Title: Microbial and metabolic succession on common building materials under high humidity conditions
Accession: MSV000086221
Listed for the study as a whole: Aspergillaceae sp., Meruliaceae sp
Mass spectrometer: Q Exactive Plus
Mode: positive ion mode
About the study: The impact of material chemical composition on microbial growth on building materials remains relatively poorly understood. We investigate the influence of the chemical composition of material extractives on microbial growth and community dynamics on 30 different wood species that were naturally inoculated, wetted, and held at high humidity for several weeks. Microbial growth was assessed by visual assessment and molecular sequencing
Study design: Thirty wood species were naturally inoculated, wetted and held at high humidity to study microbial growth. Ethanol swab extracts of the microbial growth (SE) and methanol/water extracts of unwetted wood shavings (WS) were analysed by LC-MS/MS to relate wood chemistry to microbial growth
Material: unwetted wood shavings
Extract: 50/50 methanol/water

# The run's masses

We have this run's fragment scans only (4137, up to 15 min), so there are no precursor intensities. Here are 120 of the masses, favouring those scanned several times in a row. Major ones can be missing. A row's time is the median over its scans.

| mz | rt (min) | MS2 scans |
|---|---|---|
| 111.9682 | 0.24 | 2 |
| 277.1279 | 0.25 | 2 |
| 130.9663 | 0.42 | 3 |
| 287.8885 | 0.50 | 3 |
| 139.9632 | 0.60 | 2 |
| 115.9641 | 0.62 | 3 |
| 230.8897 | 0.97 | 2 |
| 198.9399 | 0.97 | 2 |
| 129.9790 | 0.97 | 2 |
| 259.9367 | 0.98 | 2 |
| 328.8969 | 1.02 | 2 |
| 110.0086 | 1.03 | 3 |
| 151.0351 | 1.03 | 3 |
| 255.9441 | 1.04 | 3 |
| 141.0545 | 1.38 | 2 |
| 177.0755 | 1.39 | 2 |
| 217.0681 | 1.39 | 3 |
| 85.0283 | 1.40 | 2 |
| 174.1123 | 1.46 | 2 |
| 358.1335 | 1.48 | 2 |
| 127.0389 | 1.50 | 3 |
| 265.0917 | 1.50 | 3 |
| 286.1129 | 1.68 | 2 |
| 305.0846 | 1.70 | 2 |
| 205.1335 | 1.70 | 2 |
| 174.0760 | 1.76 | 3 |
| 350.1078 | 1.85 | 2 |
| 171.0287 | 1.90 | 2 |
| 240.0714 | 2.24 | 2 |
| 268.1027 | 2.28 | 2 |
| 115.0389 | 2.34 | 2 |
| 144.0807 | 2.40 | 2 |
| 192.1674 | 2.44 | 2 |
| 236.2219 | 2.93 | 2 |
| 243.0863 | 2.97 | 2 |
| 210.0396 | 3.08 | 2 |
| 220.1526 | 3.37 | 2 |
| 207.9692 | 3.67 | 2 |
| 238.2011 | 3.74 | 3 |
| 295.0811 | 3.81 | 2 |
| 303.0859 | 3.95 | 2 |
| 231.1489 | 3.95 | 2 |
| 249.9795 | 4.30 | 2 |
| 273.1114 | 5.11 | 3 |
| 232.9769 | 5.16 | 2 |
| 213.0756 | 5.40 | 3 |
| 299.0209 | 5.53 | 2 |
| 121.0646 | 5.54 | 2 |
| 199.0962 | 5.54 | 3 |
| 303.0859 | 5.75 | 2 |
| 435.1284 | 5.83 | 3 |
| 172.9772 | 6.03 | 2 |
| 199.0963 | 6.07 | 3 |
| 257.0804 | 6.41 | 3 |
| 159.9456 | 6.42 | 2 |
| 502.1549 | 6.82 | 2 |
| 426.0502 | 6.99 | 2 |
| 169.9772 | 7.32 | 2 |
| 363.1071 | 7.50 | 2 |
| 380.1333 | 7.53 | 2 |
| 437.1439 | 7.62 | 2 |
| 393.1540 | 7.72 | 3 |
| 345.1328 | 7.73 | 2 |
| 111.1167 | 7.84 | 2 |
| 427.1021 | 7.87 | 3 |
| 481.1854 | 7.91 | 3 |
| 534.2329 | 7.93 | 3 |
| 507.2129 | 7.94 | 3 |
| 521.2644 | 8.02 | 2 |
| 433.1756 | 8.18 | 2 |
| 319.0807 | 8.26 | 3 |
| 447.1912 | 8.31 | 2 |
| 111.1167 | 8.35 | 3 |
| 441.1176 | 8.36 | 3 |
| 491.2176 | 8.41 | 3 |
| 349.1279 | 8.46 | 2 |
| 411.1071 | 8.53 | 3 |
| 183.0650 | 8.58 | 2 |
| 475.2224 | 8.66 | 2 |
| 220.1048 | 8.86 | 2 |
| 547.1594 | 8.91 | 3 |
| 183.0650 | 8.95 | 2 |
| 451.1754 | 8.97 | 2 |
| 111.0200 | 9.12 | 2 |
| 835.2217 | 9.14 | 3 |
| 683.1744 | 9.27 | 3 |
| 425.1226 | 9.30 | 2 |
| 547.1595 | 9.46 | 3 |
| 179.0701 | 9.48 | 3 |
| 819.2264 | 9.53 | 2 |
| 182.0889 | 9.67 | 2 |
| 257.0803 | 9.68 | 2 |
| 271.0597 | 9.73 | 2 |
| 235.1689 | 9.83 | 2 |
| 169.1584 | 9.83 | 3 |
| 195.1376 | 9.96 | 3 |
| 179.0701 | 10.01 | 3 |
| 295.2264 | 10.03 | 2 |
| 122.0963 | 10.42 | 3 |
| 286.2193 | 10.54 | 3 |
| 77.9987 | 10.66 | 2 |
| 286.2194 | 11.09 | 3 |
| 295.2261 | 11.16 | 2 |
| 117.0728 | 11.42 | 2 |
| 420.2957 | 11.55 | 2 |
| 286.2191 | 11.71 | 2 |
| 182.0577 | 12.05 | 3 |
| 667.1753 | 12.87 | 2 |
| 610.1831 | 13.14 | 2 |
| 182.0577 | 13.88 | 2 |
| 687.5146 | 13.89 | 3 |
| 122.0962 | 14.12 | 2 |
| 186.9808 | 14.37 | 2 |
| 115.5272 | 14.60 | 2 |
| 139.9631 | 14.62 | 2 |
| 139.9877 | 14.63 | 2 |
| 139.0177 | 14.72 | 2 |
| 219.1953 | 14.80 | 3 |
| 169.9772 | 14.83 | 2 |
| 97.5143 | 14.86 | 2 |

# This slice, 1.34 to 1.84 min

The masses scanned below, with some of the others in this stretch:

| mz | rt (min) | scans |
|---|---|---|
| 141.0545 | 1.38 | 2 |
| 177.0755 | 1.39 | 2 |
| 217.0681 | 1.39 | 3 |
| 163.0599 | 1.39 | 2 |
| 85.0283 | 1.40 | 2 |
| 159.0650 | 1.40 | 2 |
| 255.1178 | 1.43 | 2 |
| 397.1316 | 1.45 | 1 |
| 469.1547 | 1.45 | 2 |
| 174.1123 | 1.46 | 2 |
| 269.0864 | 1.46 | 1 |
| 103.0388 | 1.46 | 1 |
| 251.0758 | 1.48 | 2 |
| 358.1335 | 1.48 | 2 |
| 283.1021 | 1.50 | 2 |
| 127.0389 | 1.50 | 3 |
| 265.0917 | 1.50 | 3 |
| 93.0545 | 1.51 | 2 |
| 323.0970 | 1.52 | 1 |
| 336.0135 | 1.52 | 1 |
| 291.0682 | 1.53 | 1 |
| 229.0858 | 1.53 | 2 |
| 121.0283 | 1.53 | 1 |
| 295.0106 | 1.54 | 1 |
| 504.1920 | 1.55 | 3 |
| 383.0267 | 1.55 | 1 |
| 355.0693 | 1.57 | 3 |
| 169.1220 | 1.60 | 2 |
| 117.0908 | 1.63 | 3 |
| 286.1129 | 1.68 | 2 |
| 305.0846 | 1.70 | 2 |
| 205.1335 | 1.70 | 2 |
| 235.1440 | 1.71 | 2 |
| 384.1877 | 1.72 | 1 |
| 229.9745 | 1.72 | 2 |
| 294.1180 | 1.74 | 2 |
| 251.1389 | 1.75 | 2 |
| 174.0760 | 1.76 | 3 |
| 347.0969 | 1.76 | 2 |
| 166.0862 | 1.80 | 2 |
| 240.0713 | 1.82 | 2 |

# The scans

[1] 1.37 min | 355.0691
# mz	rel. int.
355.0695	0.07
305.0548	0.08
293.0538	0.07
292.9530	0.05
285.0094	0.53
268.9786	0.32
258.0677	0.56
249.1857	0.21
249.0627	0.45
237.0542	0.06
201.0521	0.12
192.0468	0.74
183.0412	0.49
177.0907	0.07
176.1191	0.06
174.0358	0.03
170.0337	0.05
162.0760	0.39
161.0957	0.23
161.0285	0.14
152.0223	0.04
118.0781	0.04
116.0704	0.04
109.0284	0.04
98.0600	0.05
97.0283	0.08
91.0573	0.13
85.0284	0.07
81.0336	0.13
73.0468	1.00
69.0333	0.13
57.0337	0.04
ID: Fragments with one fitting formula: 98.0600 C5H8NO+, 97.0283 C5H5O2+, 85.0284 C4H5O2+, 81.0336 C5H5O+, 69.0333 C4H5O+. Formula: undetermined. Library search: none.

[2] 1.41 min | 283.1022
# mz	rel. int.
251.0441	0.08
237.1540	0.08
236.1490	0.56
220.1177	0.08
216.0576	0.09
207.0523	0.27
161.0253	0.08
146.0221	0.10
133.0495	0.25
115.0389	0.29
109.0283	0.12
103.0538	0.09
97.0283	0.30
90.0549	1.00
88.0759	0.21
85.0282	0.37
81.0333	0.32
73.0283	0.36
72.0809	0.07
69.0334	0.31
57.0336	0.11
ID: Likely formula C10H18O9 ([M+H]+, ion C10H19O9+). A better scan would help confirm this. Confidence 0.91.

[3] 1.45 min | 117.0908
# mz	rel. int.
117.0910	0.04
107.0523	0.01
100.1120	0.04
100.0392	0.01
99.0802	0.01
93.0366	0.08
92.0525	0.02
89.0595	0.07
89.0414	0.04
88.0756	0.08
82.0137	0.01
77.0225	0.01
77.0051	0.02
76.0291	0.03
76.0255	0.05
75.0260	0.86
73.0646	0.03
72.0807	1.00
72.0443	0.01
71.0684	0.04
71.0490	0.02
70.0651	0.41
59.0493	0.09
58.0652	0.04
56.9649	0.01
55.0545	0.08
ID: Fragments with one fitting formula: 88.0756 C4H10NO+, 72.0807 C4H10N+, 70.0651 C4H8N+, 59.0493 C3H7O+, 55.0545 C4H7+. Formula: undetermined. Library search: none.

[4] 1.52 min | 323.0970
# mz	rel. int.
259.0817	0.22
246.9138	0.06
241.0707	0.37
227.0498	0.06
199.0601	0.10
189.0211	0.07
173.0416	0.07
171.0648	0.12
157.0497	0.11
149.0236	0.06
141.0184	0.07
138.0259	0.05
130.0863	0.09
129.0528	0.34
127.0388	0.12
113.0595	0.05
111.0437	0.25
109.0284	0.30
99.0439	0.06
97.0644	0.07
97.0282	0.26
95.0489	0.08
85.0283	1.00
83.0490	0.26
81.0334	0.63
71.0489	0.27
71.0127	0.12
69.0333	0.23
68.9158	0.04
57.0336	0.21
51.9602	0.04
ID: Ion formula C12H19O10+; adduct and structure open. Confidence 0.97.

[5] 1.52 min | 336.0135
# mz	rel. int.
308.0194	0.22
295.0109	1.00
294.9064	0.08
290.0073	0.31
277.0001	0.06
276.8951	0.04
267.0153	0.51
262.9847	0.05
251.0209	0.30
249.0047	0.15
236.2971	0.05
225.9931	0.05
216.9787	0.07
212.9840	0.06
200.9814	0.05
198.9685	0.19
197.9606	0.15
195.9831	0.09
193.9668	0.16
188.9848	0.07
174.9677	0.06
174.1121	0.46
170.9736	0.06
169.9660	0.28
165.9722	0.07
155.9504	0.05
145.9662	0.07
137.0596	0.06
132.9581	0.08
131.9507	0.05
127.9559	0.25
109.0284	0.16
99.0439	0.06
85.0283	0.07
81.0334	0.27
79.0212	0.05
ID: Precursor loses CO to 308.0194, CH2O2 to 290.0073. Fragments with one fitting formula: 109.0284 C6H5O2+, 99.0439 C5H7O2+, 85.0283 C4H5O2+, 81.0334 C5H5O+. Formula: undetermined. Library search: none.

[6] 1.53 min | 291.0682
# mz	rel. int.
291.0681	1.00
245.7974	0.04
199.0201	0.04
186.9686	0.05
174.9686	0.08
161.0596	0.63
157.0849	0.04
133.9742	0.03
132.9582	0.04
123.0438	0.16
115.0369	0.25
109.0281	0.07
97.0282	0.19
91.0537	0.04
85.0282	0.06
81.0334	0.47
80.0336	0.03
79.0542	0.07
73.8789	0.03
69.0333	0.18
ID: Precursor loses C6H8O6 to 115.0369. Ion formula probably C9H16NaO9+. This ion alone may not settle the call. Confidence 0.71.

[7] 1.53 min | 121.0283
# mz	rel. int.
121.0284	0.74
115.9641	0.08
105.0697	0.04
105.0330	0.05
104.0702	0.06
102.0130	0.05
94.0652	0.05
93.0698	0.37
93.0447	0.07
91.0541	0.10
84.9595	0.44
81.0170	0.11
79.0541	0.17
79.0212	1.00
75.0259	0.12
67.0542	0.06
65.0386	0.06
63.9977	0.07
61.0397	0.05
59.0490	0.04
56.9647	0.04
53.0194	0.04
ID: Ion formula C7H5O2+; adduct and structure open. This ion alone may not settle the call. Much of the strong signal is not assigned to this ion.

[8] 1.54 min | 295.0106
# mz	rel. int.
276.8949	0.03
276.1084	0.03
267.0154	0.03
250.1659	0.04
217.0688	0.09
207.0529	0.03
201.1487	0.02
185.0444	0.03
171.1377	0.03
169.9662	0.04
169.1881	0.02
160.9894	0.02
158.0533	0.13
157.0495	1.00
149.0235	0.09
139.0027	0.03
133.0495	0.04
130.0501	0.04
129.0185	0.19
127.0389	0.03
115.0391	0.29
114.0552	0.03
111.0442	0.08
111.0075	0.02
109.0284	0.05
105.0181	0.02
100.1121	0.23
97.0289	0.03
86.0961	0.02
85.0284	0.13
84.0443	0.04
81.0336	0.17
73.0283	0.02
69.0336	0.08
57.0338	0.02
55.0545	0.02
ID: Fragments with one fitting formula: 157.0495 C7H9O4+, 129.0185 C5H5O4+, 115.0391 C5H7O3+, 85.0284 C4H5O2+, 81.0336 C5H5O+. Formula: undetermined. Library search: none.

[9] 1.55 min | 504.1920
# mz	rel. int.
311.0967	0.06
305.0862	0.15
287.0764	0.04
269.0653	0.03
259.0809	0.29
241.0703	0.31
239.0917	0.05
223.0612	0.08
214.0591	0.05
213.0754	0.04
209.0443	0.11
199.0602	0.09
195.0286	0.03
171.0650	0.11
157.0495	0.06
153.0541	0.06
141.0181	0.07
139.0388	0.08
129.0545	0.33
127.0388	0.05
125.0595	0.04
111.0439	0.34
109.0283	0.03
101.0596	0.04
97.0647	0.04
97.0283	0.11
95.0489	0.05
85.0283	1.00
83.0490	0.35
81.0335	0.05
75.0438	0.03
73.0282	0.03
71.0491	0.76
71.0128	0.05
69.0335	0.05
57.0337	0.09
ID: Likely formula C18H30O15 ([M+NH4]+, ion C18H34NO15+). Confidence 0.99. Class: Organooxygen compounds.

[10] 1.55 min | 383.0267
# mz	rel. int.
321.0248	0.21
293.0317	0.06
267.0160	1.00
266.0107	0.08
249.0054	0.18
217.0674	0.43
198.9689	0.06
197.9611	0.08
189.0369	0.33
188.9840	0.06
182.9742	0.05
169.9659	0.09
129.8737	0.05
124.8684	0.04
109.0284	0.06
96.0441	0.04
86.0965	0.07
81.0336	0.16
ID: Fragments with one fitting formula: 109.0284 C6H5O2+, 86.0965 C5H12N+, 81.0336 C5H5O+. Formula: undetermined. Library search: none.

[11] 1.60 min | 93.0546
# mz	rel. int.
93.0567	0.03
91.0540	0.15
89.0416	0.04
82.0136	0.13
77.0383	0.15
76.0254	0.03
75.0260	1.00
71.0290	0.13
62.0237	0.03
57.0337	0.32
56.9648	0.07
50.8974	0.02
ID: Precursor loses 2 H2O to 57.0337. Ion formula C3H9O3+; adduct and structure open. A better scan would help confirm this. Much of the strong signal is not assigned to this ion.

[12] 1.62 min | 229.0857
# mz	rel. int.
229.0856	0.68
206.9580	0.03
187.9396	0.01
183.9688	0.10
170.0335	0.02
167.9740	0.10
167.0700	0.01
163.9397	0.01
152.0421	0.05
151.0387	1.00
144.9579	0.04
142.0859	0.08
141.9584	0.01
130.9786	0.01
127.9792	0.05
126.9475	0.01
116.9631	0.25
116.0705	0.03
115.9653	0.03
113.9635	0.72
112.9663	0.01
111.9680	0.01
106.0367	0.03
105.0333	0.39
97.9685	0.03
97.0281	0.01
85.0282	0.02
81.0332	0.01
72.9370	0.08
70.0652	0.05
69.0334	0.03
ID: Precursor loses C6H6 to 151.0387. [M+H]+ of C14H12O3; a weak lead is oxybenzone, COc1ccc(C(=O)c2ccccc2)c(O)c1 or something close to it. Confidence 0.52.
Candidates for C14H12O3 [M+H]+, with the chance of each:
- oxybenzone, COc1ccc(C(=O)c2ccccc2)c(O)c1: 0.32
- (2-hydroxy-5-methoxyphenyl)-phenylmethanone, COc1ccc(O)c(C(=O)c2ccccc2)c1: 0.04
- (4-hydroxy-3-methoxyphenyl)-phenylmethanone, COc1cc(C(=O)c2ccccc2)ccc1O: 0.04
- something else: 0.60

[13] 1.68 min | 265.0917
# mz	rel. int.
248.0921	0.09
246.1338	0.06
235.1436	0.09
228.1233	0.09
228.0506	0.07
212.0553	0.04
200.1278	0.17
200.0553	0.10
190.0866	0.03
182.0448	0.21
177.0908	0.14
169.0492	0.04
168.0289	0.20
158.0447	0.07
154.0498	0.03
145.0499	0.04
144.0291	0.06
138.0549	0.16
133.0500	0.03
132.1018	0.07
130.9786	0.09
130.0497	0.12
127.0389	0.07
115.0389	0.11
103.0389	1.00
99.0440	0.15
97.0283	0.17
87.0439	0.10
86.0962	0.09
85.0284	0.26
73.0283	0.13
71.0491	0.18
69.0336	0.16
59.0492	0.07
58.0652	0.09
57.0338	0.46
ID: Fragments: 103.0389 C4H7O3+, 97.0283 C5H5O2+, 85.0284 C4H5O2+, 71.0491 C4H7O+, 69.0336 C4H5O+, 57.0338 C3H5O+. Ion formula C10H17O8+; adduct and structure open. Confidence 0.99.

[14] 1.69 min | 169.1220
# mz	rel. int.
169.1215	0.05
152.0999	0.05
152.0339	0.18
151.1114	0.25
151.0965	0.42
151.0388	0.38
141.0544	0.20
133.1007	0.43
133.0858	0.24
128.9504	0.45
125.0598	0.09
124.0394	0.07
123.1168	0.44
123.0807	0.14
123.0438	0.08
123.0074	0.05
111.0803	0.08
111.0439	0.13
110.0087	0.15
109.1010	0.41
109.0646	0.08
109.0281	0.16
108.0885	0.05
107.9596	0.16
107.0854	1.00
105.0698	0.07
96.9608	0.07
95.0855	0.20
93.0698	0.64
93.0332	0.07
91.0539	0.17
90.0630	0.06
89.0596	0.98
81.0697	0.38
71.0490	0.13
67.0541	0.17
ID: Peaks explained: 133.1007 C10H13+, 123.1168 C9H15+, 109.1010 C8H13+, 107.0854 C8H11+, 93.0698 C7H9+, 81.0697 C6H9+. Likely formula C10H16O2 ([M+H]+, ion C10H17O2+). Confidence 0.91.

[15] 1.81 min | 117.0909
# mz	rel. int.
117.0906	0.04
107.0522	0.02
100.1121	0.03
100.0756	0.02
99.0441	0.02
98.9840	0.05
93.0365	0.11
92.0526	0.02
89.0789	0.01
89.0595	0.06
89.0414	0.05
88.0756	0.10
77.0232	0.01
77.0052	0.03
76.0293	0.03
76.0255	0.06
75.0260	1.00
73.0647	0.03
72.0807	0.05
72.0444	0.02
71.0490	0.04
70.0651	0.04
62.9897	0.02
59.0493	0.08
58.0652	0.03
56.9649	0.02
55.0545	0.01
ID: Ion formula probably C6H13O2+. A better scan would help confirm this. Much of the strong signal is not assigned to this ion.

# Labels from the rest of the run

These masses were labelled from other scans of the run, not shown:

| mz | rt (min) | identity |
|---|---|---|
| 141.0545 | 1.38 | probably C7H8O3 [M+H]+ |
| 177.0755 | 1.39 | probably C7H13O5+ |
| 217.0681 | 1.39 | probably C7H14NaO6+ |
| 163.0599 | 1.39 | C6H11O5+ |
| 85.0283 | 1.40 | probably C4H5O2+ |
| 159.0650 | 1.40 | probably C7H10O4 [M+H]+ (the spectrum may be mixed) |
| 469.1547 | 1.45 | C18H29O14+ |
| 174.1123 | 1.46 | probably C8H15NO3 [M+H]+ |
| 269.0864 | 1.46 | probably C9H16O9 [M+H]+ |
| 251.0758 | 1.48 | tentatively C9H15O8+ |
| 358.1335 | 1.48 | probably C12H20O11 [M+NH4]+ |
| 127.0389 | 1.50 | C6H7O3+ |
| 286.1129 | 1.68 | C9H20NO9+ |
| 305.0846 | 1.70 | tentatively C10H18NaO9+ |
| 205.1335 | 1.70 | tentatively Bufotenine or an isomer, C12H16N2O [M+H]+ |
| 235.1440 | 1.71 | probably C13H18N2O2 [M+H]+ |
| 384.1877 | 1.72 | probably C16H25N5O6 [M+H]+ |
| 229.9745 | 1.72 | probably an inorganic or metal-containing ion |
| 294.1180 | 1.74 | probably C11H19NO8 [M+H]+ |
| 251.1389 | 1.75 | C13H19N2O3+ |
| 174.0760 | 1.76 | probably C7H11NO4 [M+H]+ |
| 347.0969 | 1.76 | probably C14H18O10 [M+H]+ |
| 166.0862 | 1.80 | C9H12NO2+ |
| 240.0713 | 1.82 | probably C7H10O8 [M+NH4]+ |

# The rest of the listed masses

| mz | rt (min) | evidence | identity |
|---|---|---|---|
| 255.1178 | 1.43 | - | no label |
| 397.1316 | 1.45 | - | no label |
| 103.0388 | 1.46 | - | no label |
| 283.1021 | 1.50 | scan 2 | probably C10H18O9 [M+H]+ |
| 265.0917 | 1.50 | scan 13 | C10H17O8+ |
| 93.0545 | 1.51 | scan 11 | probably C3H9O3+ (the spectrum may be mixed) |
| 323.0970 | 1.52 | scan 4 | C12H19O10+ |
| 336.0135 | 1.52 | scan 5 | no label |
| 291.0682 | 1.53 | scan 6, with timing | probably [M+Na]+ of the molecule that gives 269.0864 (C9H16O9) |
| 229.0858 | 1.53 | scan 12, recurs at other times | tentatively oxybenzone or an isomer, C14H12O3 [M+H]+ (perhaps background, or a peak's tail) |
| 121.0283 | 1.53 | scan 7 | probably C7H5O2+ (the spectrum may be mixed) |
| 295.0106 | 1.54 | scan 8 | no label |
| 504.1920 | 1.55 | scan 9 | probably C18H30O15 [M+NH4]+ |
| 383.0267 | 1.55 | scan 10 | no label |
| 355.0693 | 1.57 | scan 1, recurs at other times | no label (perhaps background, or a peak's tail) |
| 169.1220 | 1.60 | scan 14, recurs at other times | probably C10H16O2 [M+H]+ (perhaps background, or a peak's tail) |
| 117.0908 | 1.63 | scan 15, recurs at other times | tentatively C6H13O2+ (the spectrum may be mixed) (perhaps background, or a peak's tail) |

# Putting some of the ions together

- At 1.46 min, 2 masses probably come from one molecule, C9H16O9: 269.0864 [M+H]+ and 291.0682 [M+Na]+.